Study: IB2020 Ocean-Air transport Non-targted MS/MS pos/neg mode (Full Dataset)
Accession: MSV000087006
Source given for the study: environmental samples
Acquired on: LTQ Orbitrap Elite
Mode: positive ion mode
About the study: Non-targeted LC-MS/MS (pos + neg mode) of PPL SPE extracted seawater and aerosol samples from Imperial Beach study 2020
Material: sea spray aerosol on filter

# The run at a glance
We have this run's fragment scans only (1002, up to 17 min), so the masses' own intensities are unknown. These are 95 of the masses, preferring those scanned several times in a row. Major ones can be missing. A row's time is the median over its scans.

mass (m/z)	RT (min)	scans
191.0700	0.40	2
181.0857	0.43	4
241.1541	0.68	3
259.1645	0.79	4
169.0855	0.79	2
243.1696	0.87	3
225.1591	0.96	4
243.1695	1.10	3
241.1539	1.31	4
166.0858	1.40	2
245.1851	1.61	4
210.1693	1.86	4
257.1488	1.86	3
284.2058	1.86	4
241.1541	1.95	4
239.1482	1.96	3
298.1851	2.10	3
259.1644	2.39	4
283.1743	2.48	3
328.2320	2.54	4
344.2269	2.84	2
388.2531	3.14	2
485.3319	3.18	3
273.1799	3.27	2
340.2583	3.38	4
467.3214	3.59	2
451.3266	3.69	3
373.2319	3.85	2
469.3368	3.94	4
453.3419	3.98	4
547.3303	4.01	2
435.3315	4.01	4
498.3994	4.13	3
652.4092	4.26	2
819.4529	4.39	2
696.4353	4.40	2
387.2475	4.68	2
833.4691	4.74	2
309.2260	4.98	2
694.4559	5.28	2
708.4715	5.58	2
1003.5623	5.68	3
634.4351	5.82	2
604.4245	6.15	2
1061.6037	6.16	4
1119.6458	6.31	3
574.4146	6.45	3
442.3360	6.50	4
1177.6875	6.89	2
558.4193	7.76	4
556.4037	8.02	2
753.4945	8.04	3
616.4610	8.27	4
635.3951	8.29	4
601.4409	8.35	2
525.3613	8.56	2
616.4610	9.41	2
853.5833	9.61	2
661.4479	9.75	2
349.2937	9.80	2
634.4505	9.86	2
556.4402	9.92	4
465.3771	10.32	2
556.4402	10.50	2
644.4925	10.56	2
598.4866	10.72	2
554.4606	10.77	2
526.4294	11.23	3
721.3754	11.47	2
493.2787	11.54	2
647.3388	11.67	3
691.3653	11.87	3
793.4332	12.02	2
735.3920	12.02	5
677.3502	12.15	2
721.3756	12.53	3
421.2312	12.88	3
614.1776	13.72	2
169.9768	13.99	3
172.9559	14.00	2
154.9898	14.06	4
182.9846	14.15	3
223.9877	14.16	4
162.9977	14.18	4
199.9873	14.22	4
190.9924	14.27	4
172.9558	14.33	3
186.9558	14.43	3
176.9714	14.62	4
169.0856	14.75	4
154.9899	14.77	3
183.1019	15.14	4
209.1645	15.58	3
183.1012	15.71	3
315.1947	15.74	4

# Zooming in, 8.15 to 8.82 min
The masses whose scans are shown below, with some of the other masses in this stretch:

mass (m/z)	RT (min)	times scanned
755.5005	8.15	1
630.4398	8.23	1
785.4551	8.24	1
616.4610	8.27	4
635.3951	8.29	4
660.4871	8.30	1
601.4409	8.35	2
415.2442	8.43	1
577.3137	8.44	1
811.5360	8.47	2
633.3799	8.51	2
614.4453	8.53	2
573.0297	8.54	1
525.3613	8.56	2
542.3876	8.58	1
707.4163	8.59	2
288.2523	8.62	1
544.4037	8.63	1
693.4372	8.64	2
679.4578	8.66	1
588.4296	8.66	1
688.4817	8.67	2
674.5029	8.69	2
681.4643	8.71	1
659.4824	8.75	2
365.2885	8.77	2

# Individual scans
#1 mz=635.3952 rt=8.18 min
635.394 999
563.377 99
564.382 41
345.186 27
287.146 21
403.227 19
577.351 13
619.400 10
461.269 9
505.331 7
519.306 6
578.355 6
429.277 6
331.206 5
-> Ion C30H60NaO12+, likely [M+Na]+ of C30H60O12; structure open. This ion alone may not settle the call.
Peaks:
- 287.146 C12H24NaO6+
- 345.186 C15H30NaO7+
- 461.269 C21H42NaO9+
- 563.377 C29H55O10+
- 635.394 C30H60NaO12+ (precursor)

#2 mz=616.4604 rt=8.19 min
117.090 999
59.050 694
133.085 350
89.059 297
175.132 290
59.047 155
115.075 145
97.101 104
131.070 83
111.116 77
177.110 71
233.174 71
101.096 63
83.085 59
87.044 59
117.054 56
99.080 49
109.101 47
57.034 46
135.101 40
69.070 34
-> [M+NH4]+ of C30H62O11; best candidate, uncertain: PPG (10), CC(O)COC(C)COC(C)COC(C)COC(C)COC(C)COC(C)COC(C)COC(C)COC(C)CO. Likely class: Organooxygen compounds.
Candidates for C30H62O11 [M+NH4]+, with the chance of each:
- PPG (10), CC(O)COC(C)COC(C)COC(C)COC(C)COC(C)COC(C)COC(C)COC(C)COC(C)CO: 0.62
- CC(O)COC(C)COC(C)COC(C)COC(C)COCC(C)OCC(C)OCC(C)OCC(C)OCC(C)O: 0.07
- none of these: 0.31
Peaks:
- 57.034 C3H5O+
- 59.050 C3H7O+
- 83.085 C6H11+
- 87.044 C4H7O2+
- 89.059 C4H9O2+
- 97.101 C7H13+
- 99.080 C6H11O+
- 101.096 C6H13O+
- 109.101 C8H13+
- 111.116 C8H15+
- 115.075 C6H11O2+
- 117.054 C5H9O3+
- 117.090 C6H13O2+
- 131.070 C6H11O3+
- 133.085 C6H13O3+
- 175.132 C9H19O3+
- 177.110 C8H17O4+
- 233.174 C12H25O4+

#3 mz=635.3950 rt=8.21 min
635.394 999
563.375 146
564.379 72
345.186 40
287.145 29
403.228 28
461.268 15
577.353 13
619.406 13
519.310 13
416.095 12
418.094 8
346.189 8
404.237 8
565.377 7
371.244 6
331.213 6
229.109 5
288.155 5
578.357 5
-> Ion C30H60NaO12+, likely [M+Na]+ of C30H60O12; structure open. This ion alone may not settle the call.
Peaks:
- 287.145 C12H24NaO6+
- 345.186 C15H30NaO7+
- 403.228 C18H36NaO8+
- 577.353 C27H54NaO11+
- 635.394 C30H60NaO12+ (precursor)

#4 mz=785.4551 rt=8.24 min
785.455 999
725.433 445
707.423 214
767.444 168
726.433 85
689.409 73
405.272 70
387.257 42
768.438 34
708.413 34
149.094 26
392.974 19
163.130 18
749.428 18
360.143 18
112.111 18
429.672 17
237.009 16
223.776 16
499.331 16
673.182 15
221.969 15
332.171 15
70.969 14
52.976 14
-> Losses from the precursor: H2O to 767.444, C2H4O2 to 725.433.

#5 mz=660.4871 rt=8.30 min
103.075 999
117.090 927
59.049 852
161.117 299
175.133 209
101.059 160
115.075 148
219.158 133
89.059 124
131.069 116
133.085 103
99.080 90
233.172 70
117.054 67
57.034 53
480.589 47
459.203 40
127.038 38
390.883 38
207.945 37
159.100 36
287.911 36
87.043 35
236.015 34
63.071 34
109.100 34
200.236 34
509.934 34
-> Ion C32H70NO12+, likely [M+NH4]+ of C32H66O12; structure open. Likely class: Organooxygen compounds.
Peaks:
- 57.034 C3H5O+
- 59.049 C3H7O+
- 89.059 C4H9O2+
- 99.080 C6H11O+
- 101.059 C5H9O2+
- 103.075 C5H11O2+
- 115.075 C6H11O2+
- 117.054 C5H9O3+
- 117.090 C6H13O2+
- 131.069 C6H11O3+
- 133.085 C6H13O3+
- 161.117 C8H17O3+
- 175.133 C9H19O3+
- 219.158 C11H23O4+

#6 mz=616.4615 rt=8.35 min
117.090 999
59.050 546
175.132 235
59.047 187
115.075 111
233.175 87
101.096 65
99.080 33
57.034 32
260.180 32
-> [M+NH4]+ of C30H62O11; best candidate, uncertain: PPG (10), CC(O)COC(C)COC(C)COC(C)COC(C)COC(C)COC(C)COC(C)COC(C)COC(C)CO. Likely class: Organooxygen compounds.
Candidates for C30H62O11 [M+NH4]+, with the chance of each:
- PPG (10), CC(O)COC(C)COC(C)COC(C)COC(C)COC(C)COC(C)COC(C)COC(C)COC(C)CO: 0.65
- CC(O)COC(C)COC(C)COC(C)COC(C)COCC(C)OCC(C)OCC(C)OCC(C)OCC(C)O: 0.07
- none of these: 0.28
Peaks:
- 59.050 C3H7O+
- 101.096 C6H13O+
- 115.075 C6H11O2+
- 117.090 C6H13O2+
- 175.132 C9H19O3+
- 233.175 C12H25O4+

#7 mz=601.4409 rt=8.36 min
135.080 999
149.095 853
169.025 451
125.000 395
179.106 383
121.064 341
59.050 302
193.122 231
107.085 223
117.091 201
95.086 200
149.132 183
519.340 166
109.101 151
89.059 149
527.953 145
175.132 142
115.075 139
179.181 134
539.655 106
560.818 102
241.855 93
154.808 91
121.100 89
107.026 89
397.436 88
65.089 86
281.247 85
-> [M+H]+ of C30H62O11; a weak lead is PPG (10), CC(O)COC(C)COC(C)COC(C)COC(C)COC(C)COC(C)COC(C)COC(C)COC(C)CO or something close to it. What was isolated is the M+2 isotope of that ion.

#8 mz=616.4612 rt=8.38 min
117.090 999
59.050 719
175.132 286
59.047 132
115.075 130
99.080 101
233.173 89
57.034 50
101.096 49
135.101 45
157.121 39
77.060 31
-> [M+NH4]+ of C30H62O11; best candidate, uncertain: PPG (10), CC(O)COC(C)COC(C)COC(C)COC(C)COC(C)COC(C)COC(C)COC(C)COC(C)CO. Likely class: Organooxygen compounds.
Candidates for C30H62O11 [M+NH4]+, with the chance of each:
- PPG (10), CC(O)COC(C)COC(C)COC(C)COC(C)COC(C)COC(C)COC(C)COC(C)COC(C)CO: 0.65
- CC(O)COC(C)COC(C)COC(C)COC(C)COCC(C)OCC(C)OCC(C)OCC(C)OCC(C)O: 0.07
- none of these: 0.28
Peaks:
- 57.034 C3H5O+
- 59.050 C3H7O+
- 99.080 C6H11O+
- 101.096 C6H13O+
- 115.075 C6H11O2+
- 117.090 C6H13O2+
- 135.101 C6H15O3+
- 175.132 C9H19O3+
- 233.173 C12H25O4+

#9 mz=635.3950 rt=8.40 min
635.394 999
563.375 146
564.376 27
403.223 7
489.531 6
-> Ion C30H60NaO12+, likely [M+Na]+ of C30H60O12; structure open. This ion alone may not settle the call.
Peaks:
- 563.375 C27H56NaO10+
- 635.394 C30H60NaO12+ (precursor)

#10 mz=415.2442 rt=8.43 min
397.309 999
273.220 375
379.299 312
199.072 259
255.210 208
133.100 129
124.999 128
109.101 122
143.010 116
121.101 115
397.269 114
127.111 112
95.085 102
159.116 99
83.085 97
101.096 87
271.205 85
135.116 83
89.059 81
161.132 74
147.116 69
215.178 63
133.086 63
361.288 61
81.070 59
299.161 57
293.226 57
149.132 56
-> The ion is C18H40O8P+. A better scan would help confirm this.

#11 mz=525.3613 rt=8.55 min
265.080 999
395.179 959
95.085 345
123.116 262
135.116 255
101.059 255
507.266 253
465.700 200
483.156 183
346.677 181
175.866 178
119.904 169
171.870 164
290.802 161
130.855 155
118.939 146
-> Best ion formula, uncertain: C26H53O10+. This ion alone may not settle the call.

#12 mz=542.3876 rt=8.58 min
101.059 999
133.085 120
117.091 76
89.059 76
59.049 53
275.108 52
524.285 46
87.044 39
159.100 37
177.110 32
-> Ion C26H56NO10+, likely [M+NH4]+ of C26H52O10; structure open. Likely class: Carboxylic acids and derivatives.
Candidates for C26H52O10 [M+NH4]+, with the chance of each:
- CC(=O)OCC(C)OCC(C)OCC(C)OCC(C)OCC(C)OCC(C)OCC(C)OCC(C)O (in silico): 0.15
- CC(=O)OCCCOCCCOCCCOCCCOCCCOCCCOCCCOCCCO: 0.09
- CC(=O)OC(C)COC(C)COC(C)COC(C)COC(C)COC(C)COC(C)COC(C)CO (in silico): 0.03
- none of these: 0.73
Peaks:
- 59.049 C3H7O+
- 89.059 C4H9O2+
- 101.059 C5H9O2+
- 117.091 C6H13O2+
- 133.085 C6H13O3+

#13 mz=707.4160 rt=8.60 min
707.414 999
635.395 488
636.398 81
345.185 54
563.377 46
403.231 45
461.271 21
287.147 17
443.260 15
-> Ion C33H64NaO14+, likely [M+Na]+ of C33H64O14; structure open. Likely class: Carboxylic acids and derivatives. This ion alone may not settle the call.
Peaks:
- 403.231 C20H35O8+
- 563.377 C29H55O10+
- 635.395 C30H60NaO12+
- 707.414 C33H64NaO14+ (precursor)

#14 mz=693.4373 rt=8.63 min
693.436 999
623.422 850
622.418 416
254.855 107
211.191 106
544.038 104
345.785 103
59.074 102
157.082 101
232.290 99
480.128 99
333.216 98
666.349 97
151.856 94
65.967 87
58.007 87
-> The ion is C33H66NaO13+. This ion alone may not settle the call. Some main peaks are unassigned, so the spectrum may be mixed.

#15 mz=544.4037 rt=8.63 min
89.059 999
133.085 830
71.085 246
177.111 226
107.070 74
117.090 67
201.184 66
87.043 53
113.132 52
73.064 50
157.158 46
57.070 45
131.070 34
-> [M+NH4]+ of C26H54O10; best candidate, uncertain: CCCCCCCCOCCOCCOCCOCCOCCOCCOCCOCCOCCO. Likely class: Organooxygen compounds.
Candidates for C26H54O10 [M+NH4]+, with the chance of each:
- CCCCCCCCOCCOCCOCCOCCOCCOCCOCCOCCOCCO: 0.57
- CCCCC(CC)COCCOCCOCCOCCOCCOCCOCCOCCOCCO: 0.07
- none of these: 0.36
Peaks:
- 57.070 C4H9+
- 71.085 C5H11+
- 73.064 C4H9O+
- 87.043 C4H7O2+
- 89.059 C4H9O2+
- 107.070 C4H11O3+
- 113.132 C8H17+
- 117.090 C6H13O2+
- 133.085 C6H13O3+
- 157.158 C10H21O+
- 177.111 C8H17O4+
- 201.184 C12H25O2+

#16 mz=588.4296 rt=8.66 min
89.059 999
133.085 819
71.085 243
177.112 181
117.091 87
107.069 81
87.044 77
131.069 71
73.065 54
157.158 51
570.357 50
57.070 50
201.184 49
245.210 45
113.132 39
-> Ion C28H62NO11+, likely [M+NH4]+ of C28H58O11; structure open. Likely class: Organooxygen compounds.
Candidates for C28H58O11 [M+NH4]+, with the chance of each:
- CCCCCCCCOCCOCCOCCOCCOCCOCCOCCOCCOCCOCCO: 0.50
- CCCCC(CC)COCCOCCOCCOCCOCCOCCOCCOCCOCCOCCO: 0.06
- none of these: 0.44
Peaks:
- 57.070 C4H9+
- 71.085 C5H11+
- 73.065 C4H9O+
- 87.044 C4H7O2+
- 89.059 C4H9O2+
- 107.069 C4H11O3+
- 117.091 C6H13O2+
- 131.069 C6H11O3+
- 133.085 C6H13O3+
- 157.158 C10H21O+
- 177.112 C8H17O4+
- 201.184 C12H25O2+
- 245.210 C14H29O3+

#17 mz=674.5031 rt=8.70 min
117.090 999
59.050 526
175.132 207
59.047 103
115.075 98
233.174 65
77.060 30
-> [M+NH4]+ of C33H68O12, probably PPG (11), CC(O)COC(C)COC(C)COC(C)COC(C)COC(C)COC(C)COC(C)COC(C)COC(C)COC(C)CO. Likely class: Organooxygen compounds.
Candidates for C33H68O12 [M+NH4]+, with the chance of each:
- PPG (11), CC(O)COC(C)COC(C)COC(C)COC(C)COC(C)COC(C)COC(C)COC(C)COC(C)COC(C)CO: 0.88
- none of these: 0.12
Peaks:
- 59.050 C3H7O+
- 115.075 C6H11O2+
- 117.090 C6H13O2+
- 175.132 C9H19O3+
- 233.174 C12H25O4+

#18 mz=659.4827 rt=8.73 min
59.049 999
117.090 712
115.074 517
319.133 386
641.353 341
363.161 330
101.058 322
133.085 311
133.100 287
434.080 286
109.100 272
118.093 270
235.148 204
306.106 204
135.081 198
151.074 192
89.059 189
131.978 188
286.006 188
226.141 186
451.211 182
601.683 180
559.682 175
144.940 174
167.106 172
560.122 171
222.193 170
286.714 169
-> Small ions: 133.100 C10H13+, 133.085 C6H13O3+, 117.090 C6H13O2+, 109.100 C8H13+, 89.059 C4H9O2+, 59.049 C3H7O+. Commonly read as 133.085 (polyethylene glycol unit), 89.059 (polyethylene glycol unit), though other structures fit.

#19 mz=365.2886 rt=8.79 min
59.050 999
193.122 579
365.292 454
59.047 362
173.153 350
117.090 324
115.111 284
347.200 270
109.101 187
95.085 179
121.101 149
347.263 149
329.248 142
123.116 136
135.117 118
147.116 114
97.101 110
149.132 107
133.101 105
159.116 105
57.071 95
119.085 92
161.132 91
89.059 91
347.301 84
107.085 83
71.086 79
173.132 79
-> Ion C19H41O6+, likely [M+H]+ of C19H40O6; structure open. Likely class: Organooxygen compounds.
Candidates for C19H40O6 [M+H]+, with the chance of each:
- 5,8,11,14-tetramethyl-4,7,10,13,16-pentaoxaicosan-2-ol, CCCCOCC(C)OCC(C)OCC(C)OCC(C)OCC(C)O: 0.11
- CCCCOC(C)COC(C)COC(C)COC(C)COC(C)CO: 0.10
- CC(C)COC(C)COC(C)COC(C)COC(C)COC(C)CO: 0.05
- none of these: 0.74
Peaks:
- 59.050 C3H7O+
- 71.086 C5H11+
- 89.059 C4H9O2+
- 95.085 C7H11+
- 97.101 C7H13+
- 107.085 C8H11+
- 109.101 C8H13+
- 115.111 C7H15O+
- 117.090 C6H13O2+
- 119.085 C9H11+
- 121.101 C9H13+
- 123.116 C9H15+
- 133.101 C10H13+
- 135.117 C10H15+
- 147.116 C11H15+
- 149.132 C11H17+
- 159.116 C12H15+
- 161.132 C12H17+
- 173.132 C13H17+
- 173.153 C10H21O2+
- 193.122 C12H17O2+
- 365.292 C19H41O6+ (precursor)

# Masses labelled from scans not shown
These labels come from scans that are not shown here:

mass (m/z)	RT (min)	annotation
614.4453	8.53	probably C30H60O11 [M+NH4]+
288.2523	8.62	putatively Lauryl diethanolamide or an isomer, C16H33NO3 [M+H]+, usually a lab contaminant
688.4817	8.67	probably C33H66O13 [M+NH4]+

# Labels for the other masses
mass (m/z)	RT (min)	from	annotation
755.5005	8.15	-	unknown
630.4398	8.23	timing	probably [M+NH4]+ of the molecule that gives 635.3951 (C30H60O12)
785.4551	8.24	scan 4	unknown
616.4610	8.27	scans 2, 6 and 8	tentatively PPG (10), C30H62O11 [M+NH4]+, usually a lab contaminant
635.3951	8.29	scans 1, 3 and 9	probably C30H60O12 [M+Na]+
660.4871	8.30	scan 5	probably C32H66O12 [M+NH4]+
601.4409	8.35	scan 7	perhaps an isotope peak of C30H63O11+
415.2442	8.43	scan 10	probably C18H40O8P+
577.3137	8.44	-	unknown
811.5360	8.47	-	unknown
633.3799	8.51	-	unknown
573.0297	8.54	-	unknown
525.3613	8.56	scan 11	tentatively C26H53O10+
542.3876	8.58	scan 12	probably C26H52O10 [M+NH4]+
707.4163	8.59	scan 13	probably C33H64O14 [M+Na]+
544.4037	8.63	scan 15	tentatively CCCCCCCCOCCOCCOCCOCCOCCOCCOCCOCCOCCO, C26H54O10 [M+NH4]+, usually a lab contaminant
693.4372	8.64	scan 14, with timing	probably [M+Na]+ of the molecule that gives 688.4817 (C33H66O13)
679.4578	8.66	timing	probably [M+Na]+ of the molecule that gives 674.5029 (likely PPG (11)), usually a lab contaminant
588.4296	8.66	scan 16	probably C28H58O11 [M+NH4]+
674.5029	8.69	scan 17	likely PPG (11), C33H68O12 [M+NH4]+, usually a lab contaminant
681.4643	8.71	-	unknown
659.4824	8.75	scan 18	unknown
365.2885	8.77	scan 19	probably C19H40O6 [M+H]+

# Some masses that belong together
- At 8.29 min, 2 masses probably come from one molecule, C30H60O12: 635.3951 [M+Na]+ and 630.4398 [M+NH4]+.
- At 8.67 min, 2 masses probably come from one molecule, C33H66O13: 688.4817 [M+NH4]+ and 693.4372 [M+Na]+.
- At 8.69 min, 2 masses probably come from one molecule, likely PPG (11) (C33H68O12), usually a lab contaminant: 674.5029 [M+NH4]+ and 679.4578 [M+Na]+.